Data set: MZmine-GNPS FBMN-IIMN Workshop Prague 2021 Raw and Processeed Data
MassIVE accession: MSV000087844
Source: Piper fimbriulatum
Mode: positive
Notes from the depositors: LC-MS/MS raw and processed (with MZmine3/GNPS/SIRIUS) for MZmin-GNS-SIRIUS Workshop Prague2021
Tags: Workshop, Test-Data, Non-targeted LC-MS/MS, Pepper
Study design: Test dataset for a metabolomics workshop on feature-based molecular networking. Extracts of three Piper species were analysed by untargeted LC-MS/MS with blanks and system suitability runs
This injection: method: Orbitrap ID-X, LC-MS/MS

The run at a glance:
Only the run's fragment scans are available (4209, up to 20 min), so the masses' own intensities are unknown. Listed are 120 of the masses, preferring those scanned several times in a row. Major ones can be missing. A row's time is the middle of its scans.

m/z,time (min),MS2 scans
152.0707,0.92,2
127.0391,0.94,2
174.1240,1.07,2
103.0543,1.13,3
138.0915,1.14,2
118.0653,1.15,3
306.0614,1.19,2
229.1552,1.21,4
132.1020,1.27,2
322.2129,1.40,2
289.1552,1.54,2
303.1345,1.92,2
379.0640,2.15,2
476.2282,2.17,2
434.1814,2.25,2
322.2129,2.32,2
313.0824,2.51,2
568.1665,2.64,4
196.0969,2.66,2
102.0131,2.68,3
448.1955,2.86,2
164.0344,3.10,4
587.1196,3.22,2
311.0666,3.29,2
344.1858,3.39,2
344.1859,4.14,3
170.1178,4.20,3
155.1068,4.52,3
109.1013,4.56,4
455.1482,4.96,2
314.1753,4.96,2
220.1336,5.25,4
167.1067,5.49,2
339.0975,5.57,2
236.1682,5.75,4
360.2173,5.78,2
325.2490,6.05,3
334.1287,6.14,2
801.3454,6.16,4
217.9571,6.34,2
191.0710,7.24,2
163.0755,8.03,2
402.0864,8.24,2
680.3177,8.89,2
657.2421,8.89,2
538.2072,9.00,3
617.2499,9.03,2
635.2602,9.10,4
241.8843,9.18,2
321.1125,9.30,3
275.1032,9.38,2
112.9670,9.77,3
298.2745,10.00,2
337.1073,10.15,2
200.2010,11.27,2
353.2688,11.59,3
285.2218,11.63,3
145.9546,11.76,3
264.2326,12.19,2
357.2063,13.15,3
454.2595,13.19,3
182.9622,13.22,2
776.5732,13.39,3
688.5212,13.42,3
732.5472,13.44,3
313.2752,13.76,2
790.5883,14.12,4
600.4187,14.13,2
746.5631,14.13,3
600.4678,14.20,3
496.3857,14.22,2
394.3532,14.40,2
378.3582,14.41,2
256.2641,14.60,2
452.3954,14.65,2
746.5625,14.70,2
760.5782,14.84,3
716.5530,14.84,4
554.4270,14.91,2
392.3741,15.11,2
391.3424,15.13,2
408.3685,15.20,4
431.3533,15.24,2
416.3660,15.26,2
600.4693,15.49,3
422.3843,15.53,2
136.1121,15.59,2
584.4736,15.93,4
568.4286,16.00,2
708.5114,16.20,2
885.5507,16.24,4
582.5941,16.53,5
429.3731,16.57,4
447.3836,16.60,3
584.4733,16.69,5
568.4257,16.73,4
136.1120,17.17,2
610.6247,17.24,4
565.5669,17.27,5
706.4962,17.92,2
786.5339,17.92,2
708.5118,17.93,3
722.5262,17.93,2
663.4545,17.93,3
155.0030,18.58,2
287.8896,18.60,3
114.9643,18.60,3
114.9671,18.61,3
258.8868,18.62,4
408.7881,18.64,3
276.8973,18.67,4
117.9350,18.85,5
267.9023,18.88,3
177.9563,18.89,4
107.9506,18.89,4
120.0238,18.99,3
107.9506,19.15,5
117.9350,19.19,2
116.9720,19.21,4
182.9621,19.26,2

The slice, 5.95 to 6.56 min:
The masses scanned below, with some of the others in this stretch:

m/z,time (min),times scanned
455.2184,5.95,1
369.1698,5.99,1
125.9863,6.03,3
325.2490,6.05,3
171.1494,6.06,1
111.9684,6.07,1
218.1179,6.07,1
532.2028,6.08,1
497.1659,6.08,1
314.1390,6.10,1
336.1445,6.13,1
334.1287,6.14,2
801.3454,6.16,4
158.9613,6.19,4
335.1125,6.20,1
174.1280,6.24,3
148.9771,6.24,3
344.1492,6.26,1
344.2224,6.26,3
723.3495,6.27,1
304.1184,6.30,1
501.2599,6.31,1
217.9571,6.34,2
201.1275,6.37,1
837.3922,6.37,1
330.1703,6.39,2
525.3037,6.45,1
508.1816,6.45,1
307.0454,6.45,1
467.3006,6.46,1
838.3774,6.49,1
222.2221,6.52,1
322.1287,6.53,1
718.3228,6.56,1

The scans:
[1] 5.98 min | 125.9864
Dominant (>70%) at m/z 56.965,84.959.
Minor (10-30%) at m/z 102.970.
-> Probably not a sample metabolite as such: calcium adduct ion, CaC3H4NO2+. Estimated probability 0.65.

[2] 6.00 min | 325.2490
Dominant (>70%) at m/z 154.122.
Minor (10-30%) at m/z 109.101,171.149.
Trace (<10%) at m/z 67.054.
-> Likely formula C18H32N2O3 ([M+H]+, ion C18H33N2O3+). Estimated probability 0.86.
Peak assignments: 171.149 C9H19N2O+ (C9H14O2 lost); 154.122 C9H16NO+ (C9H17NO2 lost); 109.101 C8H13+; 67.054 C5H7+

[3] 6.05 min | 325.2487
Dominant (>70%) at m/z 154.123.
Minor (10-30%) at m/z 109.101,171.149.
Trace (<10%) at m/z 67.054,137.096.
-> Likely formula C18H32N2O3 ([M+H]+, ion C18H33N2O3+). Estimated probability 0.86.
Peak assignments: 171.149 C9H19N2O+ (C9H14O2 lost); 154.123 C9H16NO+ (C9H17NO2 lost); 137.096 C9H13O+ (C9H20N2O2 lost); 109.101 C8H13+; 67.054 C5H7+

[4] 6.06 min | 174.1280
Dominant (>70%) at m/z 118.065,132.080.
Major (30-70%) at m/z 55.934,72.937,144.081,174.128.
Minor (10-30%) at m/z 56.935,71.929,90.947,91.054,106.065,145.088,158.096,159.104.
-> Likely formula C12H15N ([M+H]+, ion C12H16N+). Estimated probability 0.80.
Peak assignments: 174.128 C12H16N+ precursor; 159.104 C11H13N+•; 158.096 C11H12N+ (CH4 lost); 145.088 C10H11N+•; 144.081 C10H10N+ (C2H6 lost); 132.080 C9H10N+ (C3H6 lost); 118.065 C8H8N+ (C4H8 lost); 106.065 C7H8N+ (C5H8 lost); 91.054 C7H7+ (C5H9N lost)
Chance of each structure for C12H15N [M+H]+: 2,2,4-Trimethyl-1,2-dihydroquinoline, CC1=CC(C)(C)Nc2ccccc21 (46%); 2,2,3-trimethyl-1H-quinoline, CC1=Cc2ccccc2NC1(C)C (6%); other (48%)

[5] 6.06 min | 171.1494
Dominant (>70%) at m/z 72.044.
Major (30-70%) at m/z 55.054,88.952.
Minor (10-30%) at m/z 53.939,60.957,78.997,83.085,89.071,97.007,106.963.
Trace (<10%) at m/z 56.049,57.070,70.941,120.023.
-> Likely formula C9H18N2O ([M+H]+, ion C9H19N2O+). Estimated probability 0.93.
Peak assignments: 89.071 C3H9N2O+ (C6H10 lost); 83.085 C6H11+ (C3H8N2O lost); 72.044 C3H6NO+ (C6H13N lost); 57.070 C4H9+ (C5H10N2O lost); 56.049 C3H6N+ (C6H13NO lost); 55.054 C4H7+ (C5H12N2O lost)
Chance of each structure for C9H18N2O [M+H]+: 3-Cyclohexyl-1,1-dimethylurea, CN(C)C(=O)NC1CCCCC1 (44%); other (56%)

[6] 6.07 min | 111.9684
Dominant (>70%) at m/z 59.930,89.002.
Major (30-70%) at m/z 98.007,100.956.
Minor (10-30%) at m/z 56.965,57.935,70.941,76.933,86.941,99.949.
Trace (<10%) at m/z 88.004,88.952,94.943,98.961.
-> Reads as inorganic or metal-containing ion. Estimated probability 0.80.

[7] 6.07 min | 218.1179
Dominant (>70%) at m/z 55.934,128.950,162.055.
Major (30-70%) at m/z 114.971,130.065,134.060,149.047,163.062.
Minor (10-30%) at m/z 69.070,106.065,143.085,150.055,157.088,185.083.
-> Likely formula C13H15NO2 ([M+H]+, ion C13H16NO2+). Estimated probability 0.93.
Peak assignments: 185.083 C12H11NO+•; 163.062 C9H9NO2+•; 162.055 C9H8NO2+ (C4H8 lost); 157.088 C11H11N+•; 150.055 C8H8NO2+ (C5H8 lost); 149.047 C8H7NO2+•; 143.085 C11H11+ (C2H5NO2 lost); 134.060 C8H8NO+ (C5H8O lost); 130.065 C9H8N+ (C4H8O2 lost); 106.065 C7H8N+ (C6H8O2 lost); 69.070 C5H9+ (C8H7NO2 lost)

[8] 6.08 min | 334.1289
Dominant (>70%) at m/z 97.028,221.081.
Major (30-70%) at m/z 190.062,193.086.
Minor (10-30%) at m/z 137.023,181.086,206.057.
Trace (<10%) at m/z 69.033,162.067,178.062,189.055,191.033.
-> The ion is C17H20NO6+. Estimated probability 1.00. Class: Cinnamic acids and derivatives.
Peak assignments: 221.081 C12H13O4+ (C5H7NO2 lost); 206.057 C11H10O4+•; 193.086 C11H13O3+ (C6H7NO3 lost); 191.033 C10H7O4+ (C7H13NO2 lost); 190.062 C11H10O3+•; 189.055 C11H9O3+ (C6H11NO3 lost); 181.086 C10H13O3+ (C7H7NO3 lost); 137.023 C7H5O3+ (C10H15NO3 lost); 97.028 C5H5O2+; 69.033 C4H5O+

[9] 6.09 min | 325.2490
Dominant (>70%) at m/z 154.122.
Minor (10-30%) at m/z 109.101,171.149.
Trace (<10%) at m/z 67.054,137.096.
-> Likely formula C18H32N2O3 ([M+H]+, ion C18H33N2O3+). Estimated probability 0.86.
Peak assignments: 171.149 C9H19N2O+ (C9H14O2 lost); 154.122 C9H16NO+ (C9H17NO2 lost); 137.096 C9H13O+ (C9H20N2O2 lost); 109.101 C8H13+; 67.054 C5H7+

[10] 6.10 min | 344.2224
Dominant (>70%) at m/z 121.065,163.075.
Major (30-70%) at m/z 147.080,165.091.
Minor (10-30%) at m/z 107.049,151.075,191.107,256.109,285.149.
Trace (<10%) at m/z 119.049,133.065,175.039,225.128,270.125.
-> Best ion formula, uncertain: C21H30NO3+. Estimated probability 0.64.
Peak assignments: 285.149 C18H21O3+ (C3H9N lost); 256.109 C16H16O3+•; 225.128 C16H17O+ (C5H13NO2 lost); 191.107 C12H15O2+ (C9H15NO lost); 175.039 C10H7O3+ (C11H23N lost); 165.091 C10H13O2+ (C11H17NO lost); 163.075 C10H11O2+ (C11H19NO lost); 151.075 C9H11O2+ (C12H19NO lost); 147.080 C10H11O+ (C11H19NO2 lost); 133.065 C9H9O+; 121.065 C8H9O+; 119.049 C8H7O+; 107.049 C7H7O+

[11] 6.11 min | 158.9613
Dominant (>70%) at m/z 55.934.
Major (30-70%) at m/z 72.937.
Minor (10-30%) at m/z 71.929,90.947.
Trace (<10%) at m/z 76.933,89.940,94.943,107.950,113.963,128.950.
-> Reads as salt cluster ion. Estimated probability 0.80.

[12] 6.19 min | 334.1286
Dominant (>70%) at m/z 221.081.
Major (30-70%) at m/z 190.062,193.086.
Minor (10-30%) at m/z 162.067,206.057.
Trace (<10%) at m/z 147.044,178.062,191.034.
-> The ion is C17H20NO6+. Estimated probability 1.00. Class: Cinnamic acids and derivatives.
Peak assignments: 221.081 C12H13O4+ (C5H7NO2 lost); 206.057 C11H10O4+•; 193.086 C11H13O3+ (C6H7NO3 lost); 191.034 C10H7O4+ (C7H13NO2 lost); 190.062 C11H10O3+•; 162.067 C10H10O2+•; 147.044 C9H7O2+ (C8H13NO4 lost)

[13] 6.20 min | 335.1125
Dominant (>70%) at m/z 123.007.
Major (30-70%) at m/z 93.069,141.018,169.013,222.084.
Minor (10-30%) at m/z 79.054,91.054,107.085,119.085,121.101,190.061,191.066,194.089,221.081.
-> Best ion formula, uncertain: C17H19O7+. Estimated probability 0.83.
Peak assignments: 221.081 C12H13O4+ (C5H6O3 lost); 190.061 C11H10O3+•; 169.013 C7H5O5+ (C10H14O2 lost); 141.018 C6H5O4+ (C11H14O3 lost); 121.101 C9H13+; 119.085 C9H11+; 107.085 C8H11+; 93.069 C7H9+; 91.054 C7H7+; 79.054 C6H7+

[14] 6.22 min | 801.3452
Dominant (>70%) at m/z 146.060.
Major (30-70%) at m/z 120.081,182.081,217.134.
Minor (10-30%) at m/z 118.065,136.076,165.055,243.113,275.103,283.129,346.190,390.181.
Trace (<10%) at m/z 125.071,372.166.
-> Fragments with one fitting formula: 136.076 C8H10NO+, 125.071 C6H9N2O+, 120.081 C8H10N+, 118.065 C8H8N+. Possible markers: 136.076 (tyrosine immonium), 120.081 (phenylalanine immonium).

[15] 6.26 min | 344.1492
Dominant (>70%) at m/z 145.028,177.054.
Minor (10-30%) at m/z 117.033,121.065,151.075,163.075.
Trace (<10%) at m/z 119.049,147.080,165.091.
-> [M+H]+ of C19H21NO5. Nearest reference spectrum n-feruloyl-3-methoxytyramine, COc1cc(C=CC(O)=NCCc2ccc(O)c(OC)c2)ccc1O; the fit is partial, so an isomer is as likely. (Phenylpropanoids and polyketides / Cinnamic acids and derivatives).
Peak assignments: 177.054 C10H9O3+ (C9H13NO2 lost); 151.075 C9H11O2+ (C10H11NO3 lost); 145.028 C9H5O2+ (C10H17NO3 lost); 119.049 C8H7O+; 117.033 C8H5O+

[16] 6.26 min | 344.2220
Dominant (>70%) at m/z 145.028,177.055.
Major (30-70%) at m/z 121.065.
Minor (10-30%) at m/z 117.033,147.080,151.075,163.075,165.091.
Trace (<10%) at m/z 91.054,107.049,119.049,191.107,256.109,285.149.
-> The ion is C21H30NO3+. Estimated probability 0.95.
Peak assignments: 285.149 C18H21O3+ (C3H9N lost); 191.107 C12H15O2+ (C9H15NO lost); 177.055 C10H9O3+ (C11H21N lost); 165.091 C10H13O2+ (C11H17NO lost); 163.075 C10H11O2+ (C11H19NO lost); 151.075 C9H11O2+ (C12H19NO lost); 147.080 C10H11O+ (C11H19NO2 lost); 145.028 C9H5O2+ (C12H25NO lost); 121.065 C8H9O+; 119.049 C8H7O+; 117.033 C8H5O+; 107.049 C7H7O+; 91.054 C7H7+

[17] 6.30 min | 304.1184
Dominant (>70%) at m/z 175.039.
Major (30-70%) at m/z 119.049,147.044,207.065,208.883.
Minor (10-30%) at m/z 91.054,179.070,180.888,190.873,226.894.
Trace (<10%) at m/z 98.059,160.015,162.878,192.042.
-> Best ion formula, uncertain: C16H18NO5+. Estimated probability 0.66.
Peak assignments: 207.065 C11H11O4+ (C5H7NO lost); 179.070 C10H11O3+ (C6H7NO2 lost); 175.039 C10H7O3+ (C6H11NO2 lost); 147.044 C9H7O2+ (C7H11NO3 lost); 119.049 C8H7O+ (C8H11NO4 lost); 98.059 C5H8NO+; 91.054 C7H7+

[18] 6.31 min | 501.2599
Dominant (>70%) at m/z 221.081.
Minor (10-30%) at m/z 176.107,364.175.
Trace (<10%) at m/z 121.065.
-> Likely formula C27H36N2O7 ([M+H]+, ion C27H37N2O7+). Estimated probability 0.92.
Peak assignments: 364.175 C19H26NO6+ (C8H11NO lost); 221.081 C12H13O4+; 176.107 C11H14NO+; 121.065 C8H9O+

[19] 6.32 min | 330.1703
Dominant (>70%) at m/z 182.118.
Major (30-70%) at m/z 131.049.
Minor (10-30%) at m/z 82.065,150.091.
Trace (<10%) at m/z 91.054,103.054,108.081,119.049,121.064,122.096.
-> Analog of Cocaine (COC(=O)C1C(OC(=O)c2ccccc2)CC2CCC1N2C); mass difference +26.0157, +C2H2. (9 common, 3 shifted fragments) So [M+H]+ of C19H23NO4. Likely change: C2H2 more (two carbons and a double bond). The link is tentative.
Peak assignments: 182.118 C10H16NO2+ (C9H8O2 lost); 150.091 C9H12NO+ (C10H12O3 lost); 131.049 C9H7O+ (C10H17NO3 lost); 122.096 C8H12N+; 119.049 C8H7O+; 108.081 C7H10N+; 103.054 C8H7+; 91.054 C7H7+; 82.065 C5H8N+

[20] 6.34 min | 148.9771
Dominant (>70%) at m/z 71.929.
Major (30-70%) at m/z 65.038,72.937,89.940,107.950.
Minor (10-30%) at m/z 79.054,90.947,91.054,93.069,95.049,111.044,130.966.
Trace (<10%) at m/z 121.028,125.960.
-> Reads as inorganic or metal-containing ion. Estimated probability 0.80.

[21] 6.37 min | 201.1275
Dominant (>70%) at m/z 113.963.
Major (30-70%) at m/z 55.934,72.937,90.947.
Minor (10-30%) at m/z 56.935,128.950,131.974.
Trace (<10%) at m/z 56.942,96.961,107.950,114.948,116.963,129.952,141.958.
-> Reads as inorganic or metal-containing ion. Estimated probability 0.80.

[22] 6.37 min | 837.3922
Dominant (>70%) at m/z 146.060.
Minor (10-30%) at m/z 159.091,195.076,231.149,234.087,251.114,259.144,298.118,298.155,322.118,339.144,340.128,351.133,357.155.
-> Fragments with one fitting formula: 159.091 C10H11N2+. Possible markers: 159.091 (tryptophan immonium).

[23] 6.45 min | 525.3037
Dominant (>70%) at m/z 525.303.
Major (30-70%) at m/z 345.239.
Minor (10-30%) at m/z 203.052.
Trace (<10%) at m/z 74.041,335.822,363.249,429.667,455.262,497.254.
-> Likely formula C26H46O9 ([M+Na]+, ion C26H46NaO9+). Estimated probability 0.94.
Peak assignments: 525.303 C26H46NaO9+ precursor; 363.249 C20H36NaO4+ (C6H10O5 lost); 345.239 C20H34NaO3+ (C6H12O6 lost); 203.052 C6H12NaO6+

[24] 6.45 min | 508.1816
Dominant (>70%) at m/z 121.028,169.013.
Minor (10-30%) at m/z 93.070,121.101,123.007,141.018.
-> Formula only (level 4): C24H26O11, [M+NH4]+.
Peak assignments: 169.013 C7H5O5+; 141.018 C6H5O4+; 121.101 C9H13+; 121.028 C7H5O2+; 93.070 C7H9+

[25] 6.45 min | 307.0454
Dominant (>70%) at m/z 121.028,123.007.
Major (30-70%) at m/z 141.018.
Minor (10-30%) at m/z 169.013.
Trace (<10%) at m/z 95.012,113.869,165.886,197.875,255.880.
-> Likely formula C14H10O8 ([M+H]+, ion C14H11O8+). Estimated probability 0.92.
Peak assignments: 169.013 C7H5O5+ (C7H6O3 lost); 141.018 C6H5O4+ (C8H6O4 lost); 121.028 C7H5O2+ (C7H6O6 lost); 95.012 C5H3O2+

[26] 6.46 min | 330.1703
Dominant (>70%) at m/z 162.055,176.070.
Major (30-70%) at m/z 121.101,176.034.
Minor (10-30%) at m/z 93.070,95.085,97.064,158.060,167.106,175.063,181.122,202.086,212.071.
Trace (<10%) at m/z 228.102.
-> The ion is C19H24NO4+. Estimated probability 0.99.
Peak assignments: 228.102 C14H14NO2+ (C5H10O2 lost); 212.071 C13H10NO2+ (C6H14O2 lost); 202.086 C12H12NO2+ (C7H12O2 lost); 181.122 C11H17O2+ (C8H7NO2 lost); 176.070 C10H10NO2+ (C9H14O2 lost); 176.034 C9H6NO3+ (C10H18O lost); 175.063 C10H9NO2+•; 167.106 C10H15O2+ (C9H9NO2 lost); 162.055 C9H8NO2+ (C10H16O2 lost); 158.060 C10H8NO+ (C9H16O3 lost); 121.101 C9H13+; 97.064 C6H9O+; 95.085 C7H11+; 93.070 C7H9+

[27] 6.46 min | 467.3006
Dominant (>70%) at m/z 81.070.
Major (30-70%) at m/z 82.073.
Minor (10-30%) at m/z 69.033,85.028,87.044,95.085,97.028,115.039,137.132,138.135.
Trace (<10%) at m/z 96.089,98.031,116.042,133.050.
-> Best ion formula, uncertain: C26H43O7+. Estimated probability 0.59.
Peak assignments: 137.132 C10H17+; 133.050 C5H9O4+; 115.039 C5H7O3+; 97.028 C5H5O2+; 95.085 C7H11+; 87.044 C4H7O2+; 85.028 C4H5O2+; 81.070 C6H9+; 69.033 C4H5O+

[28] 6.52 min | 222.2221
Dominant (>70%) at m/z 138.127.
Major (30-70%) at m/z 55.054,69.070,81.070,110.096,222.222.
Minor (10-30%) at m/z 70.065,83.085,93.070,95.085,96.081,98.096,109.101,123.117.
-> Likely formula C15H27N ([M+H]+, ion C15H28N+). Estimated probability 0.81.
Peak assignments: 222.222 C15H28N+ precursor; 138.127 C9H16N+ (C6H12 lost); 123.117 C9H15+ (C6H13N lost); 110.096 C7H12N+ (C8H16 lost); 109.101 C8H13+ (C7H15N lost); 98.096 C6H12N+ (C9H16 lost); 96.081 C6H10N+ (C9H18 lost); 95.085 C7H11+ (C8H17N lost); 93.070 C7H9+ (C8H19N lost); 83.085 C6H11+ (C9H17N lost); 81.070 C6H9+ (C9H19N lost); 70.065 C4H8N+ (C11H20 lost); 69.070 C5H9+ (C10H19N lost); 55.054 C4H7+ (C11H21N lost)

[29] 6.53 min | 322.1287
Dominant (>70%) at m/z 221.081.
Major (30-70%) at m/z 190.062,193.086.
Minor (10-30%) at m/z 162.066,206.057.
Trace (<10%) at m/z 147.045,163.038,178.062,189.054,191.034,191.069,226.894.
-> The ion is C16H20NO6+. Estimated probability 0.99. Class: Cinnamic acids and derivatives.
Peak assignments: 221.081 C12H13O4+ (C4H7NO2 lost); 206.057 C11H10O4+•; 193.086 C11H13O3+ (C5H7NO3 lost); 191.069 C11H11O3+ (C5H9NO3 lost); 191.034 C10H7O4+ (C6H13NO2 lost); 190.062 C11H10O3+•; 189.054 C11H9O3+ (C5H11NO3 lost); 163.038 C9H7O3+ (C7H13NO3 lost); 162.066 C10H10O2+•; 147.045 C9H7O2+ (C7H13NO4 lost)

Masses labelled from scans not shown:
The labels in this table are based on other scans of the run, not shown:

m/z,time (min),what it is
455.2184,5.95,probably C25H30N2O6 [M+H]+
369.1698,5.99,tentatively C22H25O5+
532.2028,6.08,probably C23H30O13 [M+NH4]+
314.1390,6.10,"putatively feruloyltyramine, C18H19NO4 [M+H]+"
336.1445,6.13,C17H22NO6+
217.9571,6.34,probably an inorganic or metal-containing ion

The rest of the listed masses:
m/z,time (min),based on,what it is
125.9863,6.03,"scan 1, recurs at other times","probably a calcium adduct ion (perhaps background, or a peak's tail)"
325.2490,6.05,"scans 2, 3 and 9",probably C18H32N2O3 [M+H]+
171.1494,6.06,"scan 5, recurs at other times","probably C9H18N2O [M+H]+ (perhaps background, or a peak's tail)"
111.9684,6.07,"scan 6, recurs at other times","probably an inorganic or metal-containing ion (perhaps background, or a peak's tail)"
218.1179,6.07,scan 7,probably C13H15NO2 [M+H]+
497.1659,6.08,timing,probably [M+H-H2O]+ of the molecule that gives 532.2028 (C23H30O13)
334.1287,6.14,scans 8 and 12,C17H20NO6+
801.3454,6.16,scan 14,no label
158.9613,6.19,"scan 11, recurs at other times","probably a salt cluster ion (perhaps background, or a peak's tail)"
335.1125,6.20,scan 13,tentatively C17H19O7+
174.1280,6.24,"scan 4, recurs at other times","probably C12H15N [M+H]+ (perhaps background, or a peak's tail)"
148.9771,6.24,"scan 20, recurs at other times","probably an inorganic or metal-containing ion (perhaps background, or a peak's tail)"
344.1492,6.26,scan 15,"tentatively n-feruloyl-3-methoxytyramine or an isomer, C19H21NO5 [M+H]+"
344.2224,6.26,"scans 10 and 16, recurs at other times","tentatively C21H30NO3+ (perhaps background, or a peak's tail)"
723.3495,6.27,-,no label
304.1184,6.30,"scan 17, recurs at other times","tentatively C16H18NO5+ (perhaps background, or a peak's tail)"
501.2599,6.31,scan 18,probably C27H36N2O7 [M+H]+
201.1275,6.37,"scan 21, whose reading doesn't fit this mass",no label
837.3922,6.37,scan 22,no label
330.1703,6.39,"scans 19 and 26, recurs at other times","probably C19H23NO4 [M+H]+ (perhaps background, or a peak's tail)"
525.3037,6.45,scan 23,probably C26H46O9 [M+Na]+
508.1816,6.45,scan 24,probably C24H26O11 [M+NH4]+
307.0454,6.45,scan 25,probably C14H10O8 [M+H]+
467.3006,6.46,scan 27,tentatively C26H43O7+
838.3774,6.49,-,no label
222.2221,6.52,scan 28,probably C15H27N [M+H]+
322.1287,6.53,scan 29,C16H20NO6+
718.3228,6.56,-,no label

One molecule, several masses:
- At 6.08 min, 2 masses probably come from one molecule, C23H30O13: 532.2028 [M+NH4]+ and 497.1659 [M+H-H2O]+.